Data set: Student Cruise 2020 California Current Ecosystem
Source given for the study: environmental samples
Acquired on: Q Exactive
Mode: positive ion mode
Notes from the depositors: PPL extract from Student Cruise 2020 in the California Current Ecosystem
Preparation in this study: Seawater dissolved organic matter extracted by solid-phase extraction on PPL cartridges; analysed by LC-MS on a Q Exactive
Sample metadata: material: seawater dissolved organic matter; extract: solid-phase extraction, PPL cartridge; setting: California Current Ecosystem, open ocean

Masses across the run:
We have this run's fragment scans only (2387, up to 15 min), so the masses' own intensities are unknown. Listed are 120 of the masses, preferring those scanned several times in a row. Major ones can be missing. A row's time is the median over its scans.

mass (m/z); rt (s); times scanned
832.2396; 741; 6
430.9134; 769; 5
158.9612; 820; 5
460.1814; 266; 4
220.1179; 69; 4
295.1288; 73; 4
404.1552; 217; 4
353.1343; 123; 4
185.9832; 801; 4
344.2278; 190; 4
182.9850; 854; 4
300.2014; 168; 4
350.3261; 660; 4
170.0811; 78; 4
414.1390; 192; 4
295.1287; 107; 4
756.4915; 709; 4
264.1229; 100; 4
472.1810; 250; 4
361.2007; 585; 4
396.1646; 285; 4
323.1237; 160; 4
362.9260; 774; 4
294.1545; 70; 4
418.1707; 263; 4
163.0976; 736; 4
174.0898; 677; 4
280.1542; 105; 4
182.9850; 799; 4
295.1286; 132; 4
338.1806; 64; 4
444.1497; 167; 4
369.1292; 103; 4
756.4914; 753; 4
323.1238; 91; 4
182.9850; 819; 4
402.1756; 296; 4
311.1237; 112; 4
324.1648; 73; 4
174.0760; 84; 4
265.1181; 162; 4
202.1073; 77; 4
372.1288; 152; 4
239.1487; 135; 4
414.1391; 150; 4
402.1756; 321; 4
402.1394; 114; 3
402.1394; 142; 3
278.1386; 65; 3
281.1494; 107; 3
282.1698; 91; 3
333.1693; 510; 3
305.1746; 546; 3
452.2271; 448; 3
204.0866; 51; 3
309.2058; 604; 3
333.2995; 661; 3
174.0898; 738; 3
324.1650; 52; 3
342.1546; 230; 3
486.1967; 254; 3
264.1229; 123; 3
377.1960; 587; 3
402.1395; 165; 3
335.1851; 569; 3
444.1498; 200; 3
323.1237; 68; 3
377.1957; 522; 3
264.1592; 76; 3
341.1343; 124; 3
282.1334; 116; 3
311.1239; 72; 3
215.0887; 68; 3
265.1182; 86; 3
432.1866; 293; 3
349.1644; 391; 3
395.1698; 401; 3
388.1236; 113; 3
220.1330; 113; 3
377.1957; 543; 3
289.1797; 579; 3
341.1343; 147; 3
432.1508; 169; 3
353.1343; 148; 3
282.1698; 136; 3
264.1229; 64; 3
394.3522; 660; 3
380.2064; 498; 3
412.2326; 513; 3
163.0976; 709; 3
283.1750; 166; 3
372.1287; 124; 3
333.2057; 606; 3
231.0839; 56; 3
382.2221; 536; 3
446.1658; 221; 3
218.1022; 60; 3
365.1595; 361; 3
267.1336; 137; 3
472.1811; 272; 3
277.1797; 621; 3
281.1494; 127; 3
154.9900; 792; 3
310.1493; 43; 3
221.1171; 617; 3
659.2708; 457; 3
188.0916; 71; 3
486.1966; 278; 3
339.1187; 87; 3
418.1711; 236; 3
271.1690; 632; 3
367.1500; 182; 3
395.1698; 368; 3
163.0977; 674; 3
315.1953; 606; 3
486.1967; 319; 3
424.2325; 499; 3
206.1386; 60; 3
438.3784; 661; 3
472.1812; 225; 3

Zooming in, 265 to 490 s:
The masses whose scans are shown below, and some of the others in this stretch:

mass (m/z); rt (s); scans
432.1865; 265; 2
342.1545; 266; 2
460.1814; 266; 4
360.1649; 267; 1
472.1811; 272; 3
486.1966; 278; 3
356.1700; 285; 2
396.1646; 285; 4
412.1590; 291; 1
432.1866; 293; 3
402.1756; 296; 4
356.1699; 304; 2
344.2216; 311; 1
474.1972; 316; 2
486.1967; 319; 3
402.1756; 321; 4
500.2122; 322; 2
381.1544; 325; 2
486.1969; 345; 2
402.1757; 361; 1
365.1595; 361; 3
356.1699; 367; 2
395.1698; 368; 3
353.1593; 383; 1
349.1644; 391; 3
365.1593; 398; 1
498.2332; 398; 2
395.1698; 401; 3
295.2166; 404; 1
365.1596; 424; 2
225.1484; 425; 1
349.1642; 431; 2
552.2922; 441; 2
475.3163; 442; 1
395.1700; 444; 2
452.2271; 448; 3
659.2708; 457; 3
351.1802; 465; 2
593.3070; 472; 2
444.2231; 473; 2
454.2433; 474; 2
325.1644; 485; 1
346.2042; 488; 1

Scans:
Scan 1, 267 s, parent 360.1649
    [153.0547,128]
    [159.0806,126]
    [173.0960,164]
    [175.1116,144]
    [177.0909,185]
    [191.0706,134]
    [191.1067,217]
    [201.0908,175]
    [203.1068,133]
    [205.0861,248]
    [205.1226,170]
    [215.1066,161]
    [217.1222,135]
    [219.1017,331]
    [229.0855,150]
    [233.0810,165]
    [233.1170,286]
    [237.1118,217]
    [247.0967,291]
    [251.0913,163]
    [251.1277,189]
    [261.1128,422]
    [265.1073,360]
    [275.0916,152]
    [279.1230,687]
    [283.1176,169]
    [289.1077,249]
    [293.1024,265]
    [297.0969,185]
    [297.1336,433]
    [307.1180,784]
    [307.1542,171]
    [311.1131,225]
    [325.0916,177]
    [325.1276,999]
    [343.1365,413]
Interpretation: C16H26NO8+; most likely C16H22O8 as [M+NH4]+. No structure assigned.
Peak assignments: 153.0547 = C8H9O3+ | 159.0806 = C11H11O+ | 175.1116 = C12H15O+ | 177.0909 = C11H13O2+ | 191.0706 = C11H11O3+ | 191.1067 = C12H15O2+ | 201.0908 = C13H13O2+ | 203.1068 = C13H15O2+ | 205.1226 = C13H17O2+ | 215.1066 = C14H15O2+ | 217.1222 = C14H17O2+ | 219.1017 = C13H15O3+ | 229.0855 = C14H13O3+ | 233.0810 = C13H13O4+ | 233.1170 = C14H17O3+ | 237.1118 = C13H17O4+ | 247.0967 = C14H15O4+ | 251.0913 = C13H15O5+ | 251.1277 = C14H19O4+ | 261.1128 = C15H17O4+ | 265.1073 = C14H17O5+ | 275.0916 = C15H15O5+ | 279.1230 = C15H19O5+ | 283.1176 = C14H19O6+ | 289.1077 = C16H17O5+ | 293.1024 = C15H17O6+ | 297.0969 = C14H17O7+ | 297.1336 = C15H21O6+ | 307.1180 = C16H19O6+ | 311.1131 = C15H19O7+

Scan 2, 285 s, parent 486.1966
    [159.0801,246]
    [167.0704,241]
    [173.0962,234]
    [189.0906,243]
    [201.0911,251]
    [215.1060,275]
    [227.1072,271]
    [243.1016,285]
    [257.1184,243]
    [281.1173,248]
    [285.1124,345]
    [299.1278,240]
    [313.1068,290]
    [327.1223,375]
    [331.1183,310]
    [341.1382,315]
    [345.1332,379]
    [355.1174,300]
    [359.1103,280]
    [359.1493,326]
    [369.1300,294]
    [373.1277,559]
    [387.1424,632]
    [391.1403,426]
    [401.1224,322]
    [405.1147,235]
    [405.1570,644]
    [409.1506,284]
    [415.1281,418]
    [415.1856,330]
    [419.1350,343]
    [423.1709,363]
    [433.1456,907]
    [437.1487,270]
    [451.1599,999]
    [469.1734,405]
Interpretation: The ion is C22H32NO11+.
Peak assignments: 159.0801 = C11H11O+ | 167.0704 = C9H11O3+ | 189.0906 = C12H13O2+ | 201.0911 = C13H13O2+ | 227.1072 = C15H15O2+ | 243.1016 = C15H15O3+ | 257.1184 = C16H17O3+ | 327.1223 = C19H19O5+ | 341.1382 = C20H21O5+ | 345.1332 = C19H21O6+ | 355.1174 = C20H19O6+ | 359.1493 = C20H23O6+ | 373.1277 = C20H21O7+ | 391.1403 = C20H23O8+ | 401.1224 = C21H21O8+ | 405.1570 = C21H25O8+ | 409.1506 = C20H25O9+ | 415.1856 = C19H29NO9+• | 419.1350 = C21H23O9+ | 451.1599 = C22H27O10+ | 469.1734 = C22H29O11+

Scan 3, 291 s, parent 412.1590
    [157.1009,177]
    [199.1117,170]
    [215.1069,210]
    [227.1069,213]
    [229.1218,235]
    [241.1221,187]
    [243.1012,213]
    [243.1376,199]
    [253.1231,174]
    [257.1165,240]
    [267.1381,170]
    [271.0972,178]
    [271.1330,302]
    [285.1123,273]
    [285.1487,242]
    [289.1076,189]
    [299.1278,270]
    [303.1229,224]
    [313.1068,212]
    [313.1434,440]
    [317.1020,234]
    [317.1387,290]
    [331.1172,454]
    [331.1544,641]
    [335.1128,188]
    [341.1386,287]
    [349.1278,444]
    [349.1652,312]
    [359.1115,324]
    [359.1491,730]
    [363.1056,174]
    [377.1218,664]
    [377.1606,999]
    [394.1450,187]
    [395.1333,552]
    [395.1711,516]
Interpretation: C19H26NO9+; most likely C19H22O9 as [M+NH4]+. No structure assigned.
Peak assignments: 157.1009 = C12H13+ | 199.1117 = C14H15O+ | 215.1069 = C14H15O2+ | 227.1069 = C15H15O2+ | 241.1221 = C16H17O2+ | 243.1012 = C15H15O3+ | 243.1376 = C16H19O2+ | 253.1231 = C17H17O2+ | 267.1381 = C18H19O2+ | 271.0972 = C16H15O4+ | 271.1330 = C17H19O3+ | 285.1123 = C17H17O4+ | 285.1487 = C18H21O3+ | 289.1076 = C16H17O5+ | 299.1278 = C18H19O4+ | 303.1229 = C17H19O5+ | 313.1068 = C18H17O5+ | 317.1020 = C17H17O6+ | 317.1387 = C18H21O5+ | 331.1172 = C18H19O6+ | 335.1128 = C17H19O7+ | 349.1278 = C18H21O7+ | 395.1333 = C19H23O9+

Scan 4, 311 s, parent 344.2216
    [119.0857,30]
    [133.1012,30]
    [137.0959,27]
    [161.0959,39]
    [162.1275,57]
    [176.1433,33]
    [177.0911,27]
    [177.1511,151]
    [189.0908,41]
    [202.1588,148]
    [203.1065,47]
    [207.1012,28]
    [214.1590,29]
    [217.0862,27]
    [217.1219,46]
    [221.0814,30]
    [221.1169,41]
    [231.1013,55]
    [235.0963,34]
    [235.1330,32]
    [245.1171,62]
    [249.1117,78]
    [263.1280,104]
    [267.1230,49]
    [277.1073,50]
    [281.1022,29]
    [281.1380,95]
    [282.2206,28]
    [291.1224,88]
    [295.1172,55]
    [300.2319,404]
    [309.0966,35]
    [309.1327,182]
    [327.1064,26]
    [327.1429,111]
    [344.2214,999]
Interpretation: The ion is C21H30NO3+.
Peak assignments: 119.0857 = C9H11+ | 133.1012 = C10H13+ | 137.0959 = C9H13O+ | 161.0959 = C11H13O+ | 162.1275 = C11H16N+ | 176.1433 = C12H18N+ | 177.0911 = C11H13O2+ | 177.1511 = C12H19N+• | 189.0908 = C12H13O2+ | 202.1588 = C14H20N+ | 203.1065 = C13H15O2+ | 207.1012 = C12H15O3+ | 214.1590 = C15H20N+ | 217.0862 = C13H13O3+ | 217.1219 = C14H17O2+ | 221.1169 = C13H17O3+ | 231.1013 = C14H15O3+ | 235.1330 = C14H19O3+ | 245.1171 = C15H17O3+ | 300.2319 = C20H30NO+ | 344.2214 = C21H30NO3+ (precursor)

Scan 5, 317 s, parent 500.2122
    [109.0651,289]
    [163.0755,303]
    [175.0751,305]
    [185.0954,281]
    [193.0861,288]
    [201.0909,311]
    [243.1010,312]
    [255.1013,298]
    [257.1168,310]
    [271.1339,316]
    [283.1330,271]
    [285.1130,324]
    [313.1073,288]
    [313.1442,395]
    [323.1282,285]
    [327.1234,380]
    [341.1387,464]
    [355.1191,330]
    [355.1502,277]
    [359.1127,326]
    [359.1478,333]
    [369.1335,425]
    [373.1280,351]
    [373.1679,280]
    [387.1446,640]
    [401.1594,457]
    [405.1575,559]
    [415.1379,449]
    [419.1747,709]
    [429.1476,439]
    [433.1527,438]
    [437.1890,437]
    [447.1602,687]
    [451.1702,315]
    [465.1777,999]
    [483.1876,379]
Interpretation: The ion is C23H34NO11+.
Peak assignments: 109.0651 = C7H9O+ | 163.0755 = C10H11O2+ | 175.0751 = C11H11O2+ | 193.0861 = C11H13O3+ | 201.0909 = C13H13O2+ | 255.1013 = C16H15O3+ | 257.1168 = C16H17O3+ | 271.1339 = C17H19O3+ | 323.1282 = C20H19O4+ | 341.1387 = C20H21O5+ | 355.1191 = C20H19O6+ | 369.1335 = C21H21O6+ | 373.1280 = C20H21O7+ | 387.1446 = C21H23O7+ | 401.1594 = C22H25O7+ | 437.1890 = C18H31NO11+• | 465.1777 = C23H29O10+ | 483.1876 = C23H31O11+

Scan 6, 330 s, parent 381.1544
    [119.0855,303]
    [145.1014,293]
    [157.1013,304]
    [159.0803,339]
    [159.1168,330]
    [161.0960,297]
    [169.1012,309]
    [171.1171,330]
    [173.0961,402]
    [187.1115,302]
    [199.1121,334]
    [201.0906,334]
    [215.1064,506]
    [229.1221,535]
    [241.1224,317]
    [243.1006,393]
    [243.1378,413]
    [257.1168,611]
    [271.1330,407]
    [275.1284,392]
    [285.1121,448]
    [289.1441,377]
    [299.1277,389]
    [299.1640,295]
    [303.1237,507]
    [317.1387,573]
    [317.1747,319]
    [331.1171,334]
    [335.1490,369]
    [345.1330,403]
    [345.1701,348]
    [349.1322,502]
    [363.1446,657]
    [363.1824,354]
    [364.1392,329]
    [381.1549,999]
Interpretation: The ion is C19H25O8+.
Peak assignments: 119.0855 = C9H11+ | 145.1014 = C11H13+ | 157.1013 = C12H13+ | 159.0803 = C11H11O+ | 159.1168 = C12H15+ | 161.0960 = C11H13O+ | 169.1012 = C13H13+ | 171.1171 = C13H15+ | 187.1115 = C13H15O+ | 199.1121 = C14H15O+ | 201.0906 = C13H13O2+ | 215.1064 = C14H15O2+ | 229.1221 = C15H17O2+ | 241.1224 = C16H17O2+ | 243.1378 = C16H19O2+ | 271.1330 = C17H19O3+ | 275.1284 = C16H19O4+ | 285.1121 = C17H17O4+ | 289.1441 = C17H21O4+ | 299.1277 = C18H19O4+ | 303.1237 = C17H19O5+ | 317.1387 = C18H21O5+ | 331.1171 = C18H19O6+ | 335.1490 = C18H23O6+ | 345.1330 = C19H21O6+ | 363.1446 = C19H23O7+ | 381.1549 = C19H25O8+ (precursor)

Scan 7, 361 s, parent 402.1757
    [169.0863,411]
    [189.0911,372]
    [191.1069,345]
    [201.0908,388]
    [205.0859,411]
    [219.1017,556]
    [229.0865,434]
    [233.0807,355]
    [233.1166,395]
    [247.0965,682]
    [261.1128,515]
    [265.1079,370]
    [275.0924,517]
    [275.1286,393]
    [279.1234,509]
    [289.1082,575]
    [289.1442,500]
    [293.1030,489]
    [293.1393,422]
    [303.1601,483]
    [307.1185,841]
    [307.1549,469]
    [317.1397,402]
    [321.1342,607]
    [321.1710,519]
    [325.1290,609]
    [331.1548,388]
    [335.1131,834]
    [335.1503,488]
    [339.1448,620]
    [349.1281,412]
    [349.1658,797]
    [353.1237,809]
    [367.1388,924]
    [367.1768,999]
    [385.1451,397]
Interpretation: C18H28NO9+; most likely C18H24O9 as [M+NH4]+. No structure assigned.
Peak assignments: 169.0863 = C9H13O3+ | 189.0911 = C12H13O2+ | 191.1069 = C12H15O2+ | 201.0908 = C13H13O2+ | 205.0859 = C12H13O3+ | 219.1017 = C13H15O3+ | 261.1128 = C15H17O4+ | 265.1079 = C14H17O5+ | 275.0924 = C15H15O5+ | 275.1286 = C16H19O4+ | 279.1234 = C15H19O5+ | 289.1082 = C16H17O5+ | 289.1442 = C17H21O4+ | 293.1030 = C15H17O6+ | 293.1393 = C16H21O5+ | 307.1185 = C16H19O6+ | 307.1549 = C17H23O5+ | 321.1342 = C17H21O6+ | 325.1290 = C16H21O7+ | 335.1131 = C17H19O7+ | 339.1448 = C17H23O7+ | 349.1281 = C18H21O7+ | 353.1237 = C17H21O8+ | 367.1388 = C18H23O8+

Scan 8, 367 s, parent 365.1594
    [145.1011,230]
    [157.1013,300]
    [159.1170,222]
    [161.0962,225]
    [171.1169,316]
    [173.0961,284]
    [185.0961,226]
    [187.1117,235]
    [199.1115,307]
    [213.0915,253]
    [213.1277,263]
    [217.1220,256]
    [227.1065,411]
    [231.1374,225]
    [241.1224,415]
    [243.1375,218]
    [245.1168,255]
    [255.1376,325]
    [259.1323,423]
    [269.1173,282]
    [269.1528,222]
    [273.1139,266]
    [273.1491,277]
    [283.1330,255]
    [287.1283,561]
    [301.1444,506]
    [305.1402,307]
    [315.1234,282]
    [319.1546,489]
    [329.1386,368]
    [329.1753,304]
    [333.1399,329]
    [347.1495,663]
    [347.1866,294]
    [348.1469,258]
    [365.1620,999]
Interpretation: The ion is C19H25O7+.
Peak assignments: 145.1011 = C11H13+ | 157.1013 = C12H13+ | 159.1170 = C12H15+ | 161.0962 = C11H13O+ | 171.1169 = C13H15+ | 185.0961 = C13H13O+ | 187.1117 = C13H15O+ | 199.1115 = C14H15O+ | 213.0915 = C14H13O2+ | 213.1277 = C15H17O+ | 217.1220 = C14H17O2+ | 227.1065 = C15H15O2+ | 241.1224 = C16H17O2+ | 255.1376 = C17H19O2+ | 269.1173 = C17H17O3+ | 273.1491 = C17H21O3+ | 283.1330 = C18H19O3+ | 287.1283 = C17H19O4+ | 301.1444 = C18H21O4+ | 305.1402 = C17H21O5+ | 315.1234 = C18H19O5+ | 319.1546 = C18H23O5+ | 329.1386 = C19H21O5+ | 347.1495 = C19H23O6+ | 365.1620 = C19H25O7+ (precursor)

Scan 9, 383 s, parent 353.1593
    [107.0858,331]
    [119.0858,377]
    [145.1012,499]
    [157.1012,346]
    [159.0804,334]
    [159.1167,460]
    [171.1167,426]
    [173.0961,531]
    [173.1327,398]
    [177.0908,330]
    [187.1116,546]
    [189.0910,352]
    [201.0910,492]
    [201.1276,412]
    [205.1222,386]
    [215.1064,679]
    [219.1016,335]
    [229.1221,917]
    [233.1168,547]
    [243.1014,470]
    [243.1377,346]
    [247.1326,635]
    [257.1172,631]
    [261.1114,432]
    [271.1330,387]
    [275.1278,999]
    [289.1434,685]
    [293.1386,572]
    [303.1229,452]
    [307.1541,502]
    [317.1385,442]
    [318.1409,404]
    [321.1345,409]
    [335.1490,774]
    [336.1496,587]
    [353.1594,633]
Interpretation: The ion is C18H25O7+.
Peak assignments: 107.0858 = C8H11+ | 119.0858 = C9H11+ | 145.1012 = C11H13+ | 157.1012 = C12H13+ | 159.0804 = C11H11O+ | 159.1167 = C12H15+ | 171.1167 = C13H15+ | 173.1327 = C13H17+ | 177.0908 = C11H13O2+ | 187.1116 = C13H15O+ | 189.0910 = C12H13O2+ | 201.0910 = C13H13O2+ | 201.1276 = C14H17O+ | 205.1222 = C13H17O2+ | 215.1064 = C14H15O2+ | 219.1016 = C13H15O3+ | 229.1221 = C15H17O2+ | 243.1014 = C15H15O3+ | 243.1377 = C16H19O2+ | 247.1326 = C15H19O3+ | 257.1172 = C16H17O3+ | 271.1330 = C17H19O3+ | 275.1278 = C16H19O4+ | 289.1434 = C17H21O4+ | 293.1386 = C16H21O5+ | 303.1229 = C17H19O5+ | 307.1541 = C17H23O5+ | 317.1385 = C18H21O5+ | 321.1345 = C17H21O6+ | 335.1490 = C18H23O6+ | 353.1594 = C18H25O7+ (precursor)

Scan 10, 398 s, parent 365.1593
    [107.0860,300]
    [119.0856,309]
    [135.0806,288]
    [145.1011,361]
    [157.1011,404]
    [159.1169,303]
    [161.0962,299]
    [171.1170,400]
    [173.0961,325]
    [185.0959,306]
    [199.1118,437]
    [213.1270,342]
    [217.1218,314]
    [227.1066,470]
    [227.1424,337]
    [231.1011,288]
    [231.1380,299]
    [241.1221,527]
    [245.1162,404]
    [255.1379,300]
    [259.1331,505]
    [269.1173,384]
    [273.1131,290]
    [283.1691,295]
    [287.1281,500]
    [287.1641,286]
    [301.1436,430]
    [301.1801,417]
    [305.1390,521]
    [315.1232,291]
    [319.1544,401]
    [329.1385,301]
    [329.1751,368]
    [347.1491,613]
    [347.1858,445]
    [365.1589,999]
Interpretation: The ion is C19H25O7+.
Peak assignments: 107.0860 = C8H11+ | 119.0856 = C9H11+ | 135.0806 = C9H11O+ | 145.1011 = C11H13+ | 157.1011 = C12H13+ | 159.1169 = C12H15+ | 161.0962 = C11H13O+ | 171.1170 = C13H15+ | 185.0959 = C13H13O+ | 199.1118 = C14H15O+ | 213.1270 = C15H17O+ | 227.1066 = C15H15O2+ | 231.1380 = C15H19O2+ | 241.1221 = C16H17O2+ | 255.1379 = C17H19O2+ | 259.1331 = C16H19O3+ | 269.1173 = C17H17O3+ | 273.1131 = C16H17O4+ | 287.1281 = C17H19O4+ | 287.1641 = C18H23O3+ | 301.1436 = C18H21O4+ | 305.1390 = C17H21O5+ | 315.1232 = C18H19O5+ | 319.1544 = C18H23O5+ | 329.1385 = C19H21O5+ | 347.1491 = C19H23O6+ | 365.1589 = C19H25O7+ (precursor)

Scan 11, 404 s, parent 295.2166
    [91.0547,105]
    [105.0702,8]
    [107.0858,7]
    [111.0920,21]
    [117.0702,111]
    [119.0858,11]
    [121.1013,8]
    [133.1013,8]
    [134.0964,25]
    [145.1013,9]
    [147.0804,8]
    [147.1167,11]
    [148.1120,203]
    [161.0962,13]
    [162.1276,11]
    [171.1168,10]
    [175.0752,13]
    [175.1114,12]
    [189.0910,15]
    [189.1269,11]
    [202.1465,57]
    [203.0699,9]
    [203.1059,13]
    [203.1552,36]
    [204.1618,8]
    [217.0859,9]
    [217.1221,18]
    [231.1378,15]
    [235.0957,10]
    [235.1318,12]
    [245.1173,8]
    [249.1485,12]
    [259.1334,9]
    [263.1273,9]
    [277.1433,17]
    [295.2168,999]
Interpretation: The ion is C20H27N2+.
Peak assignments: 91.0547 = C7H7+ | 111.0920 = C6H11N2+ | 117.0702 = C9H9+ | 119.0858 = C9H11+ | 134.0964 = C9H12N+ | 145.1013 = C11H13+ | 147.1167 = C11H15+ | 148.1120 = C10H14N+ | 162.1276 = C11H16N+ | 171.1168 = C13H15+ | 202.1465 = C13H18N2+• | 203.1552 = C13H19N2+ | 295.2168 = C20H27N2+ (precursor)

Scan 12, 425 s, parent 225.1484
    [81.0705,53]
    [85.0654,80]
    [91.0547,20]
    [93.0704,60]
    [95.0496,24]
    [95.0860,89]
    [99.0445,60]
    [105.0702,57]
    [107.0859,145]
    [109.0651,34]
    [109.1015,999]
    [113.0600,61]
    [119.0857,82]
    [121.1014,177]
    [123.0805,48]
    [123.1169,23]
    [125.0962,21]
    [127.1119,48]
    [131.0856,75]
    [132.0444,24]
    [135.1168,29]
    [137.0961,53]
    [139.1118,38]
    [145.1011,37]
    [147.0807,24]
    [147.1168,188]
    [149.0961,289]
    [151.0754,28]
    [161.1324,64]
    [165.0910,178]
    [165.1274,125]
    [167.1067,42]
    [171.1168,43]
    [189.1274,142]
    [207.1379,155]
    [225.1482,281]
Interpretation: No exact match. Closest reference: 7-methylidene-10-oxo-4-propan-2-ylundec-5-enoic acid, C=C(C=CC(CCC(=O)O)C(C)C)CCC(C)=O ([M+H]+ 253.1798), shifted by -28.0313 (-C2H4). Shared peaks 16, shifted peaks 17. Formula C13H20O3, [M+H]+. Treat the relationship as a lead only.
Peak assignments: 81.0705 = C6H9+ | 85.0654 = C5H9O+ | 91.0547 = C7H7+ | 93.0704 = C7H9+ | 95.0496 = C6H7O+ | 95.0860 = C7H11+ | 99.0445 = C5H7O2+ | 105.0702 = C8H9+ | 107.0859 = C8H11+ | 109.0651 = C7H9O+ | 109.1015 = C8H13+ | 113.0600 = C6H9O2+ | 119.0857 = C9H11+ | 121.1014 = C9H13+ | 123.0805 = C8H11O+ | 127.1119 = C8H15O+ | 131.0856 = C10H11+ | 135.1168 = C10H15+ | 137.0961 = C9H13O+ | 139.1118 = C9H15O+ | 145.1011 = C11H13+ | 147.0807 = C10H11O+ | 147.1168 = C11H15+ | 149.0961 = C10H13O+ | 151.0754 = C9H11O2+ | 161.1324 = C12H17+ | 165.0910 = C10H13O2+ | 165.1274 = C11H17O+ | 167.1067 = C10H15O2+ | 171.1168 = C13H15+ | 189.1274 = C13H17O+ | 207.1379 = C13H19O2+ | 225.1482 = C13H21O3+ (precursor)

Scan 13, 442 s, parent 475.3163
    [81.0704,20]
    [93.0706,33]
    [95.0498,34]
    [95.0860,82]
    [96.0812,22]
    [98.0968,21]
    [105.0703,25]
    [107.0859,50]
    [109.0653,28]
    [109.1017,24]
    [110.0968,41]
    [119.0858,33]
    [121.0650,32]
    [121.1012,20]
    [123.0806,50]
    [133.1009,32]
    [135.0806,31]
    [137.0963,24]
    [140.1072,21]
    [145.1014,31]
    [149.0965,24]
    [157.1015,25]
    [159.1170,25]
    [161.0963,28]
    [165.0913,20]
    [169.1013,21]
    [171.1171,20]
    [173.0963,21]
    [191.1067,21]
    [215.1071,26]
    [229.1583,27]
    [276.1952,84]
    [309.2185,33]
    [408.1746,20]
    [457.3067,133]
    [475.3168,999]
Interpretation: The ion is C27H43N2O5+.
Peak assignments: 81.0704 = C6H9+ | 93.0706 = C7H9+ | 95.0498 = C6H7O+ | 95.0860 = C7H11+ | 96.0812 = C6H10N+ | 98.0968 = C6H12N+ | 105.0703 = C8H9+ | 107.0859 = C8H11+ | 109.0653 = C7H9O+ | 109.1017 = C8H13+ | 110.0968 = C7H12N+ | 119.0858 = C9H11+ | 121.0650 = C8H9O+ | 121.1012 = C9H13+ | 123.0806 = C8H11O+ | 133.1009 = C10H13+ | 135.0806 = C9H11O+ | 137.0963 = C9H13O+ | 140.1072 = C8H14NO+ | 145.1014 = C11H13+ | 149.0965 = C10H13O+ | 157.1015 = C12H13+ | 159.1170 = C12H15+ | 161.0963 = C11H13O+ | 165.0913 = C10H13O2+ | 169.1013 = C13H13+ | 171.1171 = C13H15+ | 191.1067 = C12H15O2+ | 215.1071 = C14H15O2+ | 229.1583 = C16H21O+ | 309.2185 = C17H29N2O3+ | 457.3067 = C27H41N2O4+ | 475.3168 = C27H43N2O5+ (precursor)

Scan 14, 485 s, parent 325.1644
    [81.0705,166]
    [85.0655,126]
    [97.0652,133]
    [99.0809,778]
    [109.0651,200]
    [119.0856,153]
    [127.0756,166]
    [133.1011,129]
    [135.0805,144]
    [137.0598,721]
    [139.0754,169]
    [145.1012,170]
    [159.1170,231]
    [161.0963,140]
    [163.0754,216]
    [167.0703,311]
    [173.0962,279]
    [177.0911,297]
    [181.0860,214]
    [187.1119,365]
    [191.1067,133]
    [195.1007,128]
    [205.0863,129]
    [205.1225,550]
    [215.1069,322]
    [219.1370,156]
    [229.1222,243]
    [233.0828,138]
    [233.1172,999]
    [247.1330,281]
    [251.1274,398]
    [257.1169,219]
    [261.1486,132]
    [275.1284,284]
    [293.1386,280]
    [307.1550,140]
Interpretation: C17H25O6+; most likely C17H24O6 as [M+H]+. No structure assigned.
Peak assignments: 81.0705 = C6H9+ | 85.0655 = C5H9O+ | 97.0652 = C6H9O+ | 99.0809 = C6H11O+ | 109.0651 = C7H9O+ | 119.0856 = C9H11+ | 127.0756 = C7H11O2+ | 133.1011 = C10H13+ | 135.0805 = C9H11O+ | 137.0598 = C8H9O2+ | 139.0754 = C8H11O2+ | 145.1012 = C11H13+ | 159.1170 = C12H15+ | 161.0963 = C11H13O+ | 163.0754 = C10H11O2+ | 167.0703 = C9H11O3+ | 177.0911 = C11H13O2+ | 181.0860 = C10H13O3+ | 187.1119 = C13H15O+ | 191.1067 = C12H15O2+ | 205.0863 = C12H13O3+ | 205.1225 = C13H17O2+ | 215.1069 = C14H15O2+ | 229.1222 = C15H17O2+ | 233.1172 = C14H17O3+ | 247.1330 = C15H19O3+ | 251.1274 = C14H19O4+ | 257.1169 = C16H17O3+ | 261.1486 = C16H21O3+ | 275.1284 = C16H19O4+ | 293.1386 = C16H21O5+ | 307.1550 = C17H23O5+

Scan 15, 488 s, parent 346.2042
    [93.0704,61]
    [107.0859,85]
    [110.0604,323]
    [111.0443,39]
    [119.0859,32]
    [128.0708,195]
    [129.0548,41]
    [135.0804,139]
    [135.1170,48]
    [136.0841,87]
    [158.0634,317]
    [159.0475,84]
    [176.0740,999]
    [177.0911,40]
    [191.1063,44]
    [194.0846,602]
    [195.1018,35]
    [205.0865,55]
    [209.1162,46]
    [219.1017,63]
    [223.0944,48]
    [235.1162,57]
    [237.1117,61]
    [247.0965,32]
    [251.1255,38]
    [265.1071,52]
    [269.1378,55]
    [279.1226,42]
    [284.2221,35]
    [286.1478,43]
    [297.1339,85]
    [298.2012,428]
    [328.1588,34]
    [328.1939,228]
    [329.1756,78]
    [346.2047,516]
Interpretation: Best ion formula, uncertain: C17H32NO4S+.
Peak assignments: 93.0704 = C7H9+ | 107.0859 = C8H11+ | 110.0604 = C6H8NO+ | 128.0708 = C6H10NO2+ | 129.0548 = C6H9O3+ | 135.0804 = C9H11O+ | 135.1170 = C10H15+ | 158.0634 = C7H12NOS+ | 159.0475 = C7H11O2S+ | 176.0740 = C7H14NO2S+ | 177.0911 = C11H13O2+ | 194.0846 = C7H16NO3S+ | 235.1162 = C14H19OS+ | 286.1478 = C14H24NO3S+ | 298.2012 = C16H28NO4+ | 328.1939 = C17H30NO3S+ | 346.2047 = C17H32NO4S+ (precursor)

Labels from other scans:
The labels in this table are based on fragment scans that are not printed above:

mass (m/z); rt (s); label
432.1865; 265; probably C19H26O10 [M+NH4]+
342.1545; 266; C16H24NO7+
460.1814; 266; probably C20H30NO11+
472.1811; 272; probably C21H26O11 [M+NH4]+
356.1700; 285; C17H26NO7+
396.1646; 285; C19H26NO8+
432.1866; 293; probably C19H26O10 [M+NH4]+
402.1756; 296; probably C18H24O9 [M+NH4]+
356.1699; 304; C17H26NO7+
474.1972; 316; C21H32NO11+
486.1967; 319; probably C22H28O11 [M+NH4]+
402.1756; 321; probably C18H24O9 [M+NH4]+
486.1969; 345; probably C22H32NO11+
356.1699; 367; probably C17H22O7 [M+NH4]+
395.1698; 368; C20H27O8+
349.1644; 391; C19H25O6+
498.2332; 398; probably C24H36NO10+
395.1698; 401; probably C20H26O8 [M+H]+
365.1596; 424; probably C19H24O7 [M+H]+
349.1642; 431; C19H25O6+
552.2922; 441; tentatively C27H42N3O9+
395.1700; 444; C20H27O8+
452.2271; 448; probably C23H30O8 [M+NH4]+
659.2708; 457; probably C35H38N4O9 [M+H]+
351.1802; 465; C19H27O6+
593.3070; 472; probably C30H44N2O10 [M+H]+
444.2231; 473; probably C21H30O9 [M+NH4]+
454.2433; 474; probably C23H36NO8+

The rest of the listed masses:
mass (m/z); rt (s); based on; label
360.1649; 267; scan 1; probably C16H22O8 [M+NH4]+
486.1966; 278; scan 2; C22H32NO11+
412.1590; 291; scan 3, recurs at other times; probably C19H22O9 [M+NH4]+ (perhaps background, or a peak's tail)
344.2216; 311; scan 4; C21H30NO3+
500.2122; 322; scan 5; C23H34NO11+
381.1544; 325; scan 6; C19H25O8+
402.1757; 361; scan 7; probably C18H24O9 [M+NH4]+
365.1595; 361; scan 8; C19H25O7+
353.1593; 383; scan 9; C18H25O7+
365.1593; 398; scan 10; C19H25O7+
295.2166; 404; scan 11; C20H27N2+
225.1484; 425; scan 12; probably C13H20O3 [M+H]+
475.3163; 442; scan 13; C27H43N2O5+
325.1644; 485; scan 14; probably C17H24O6 [M+H]+
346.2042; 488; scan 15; tentatively C17H32NO4S+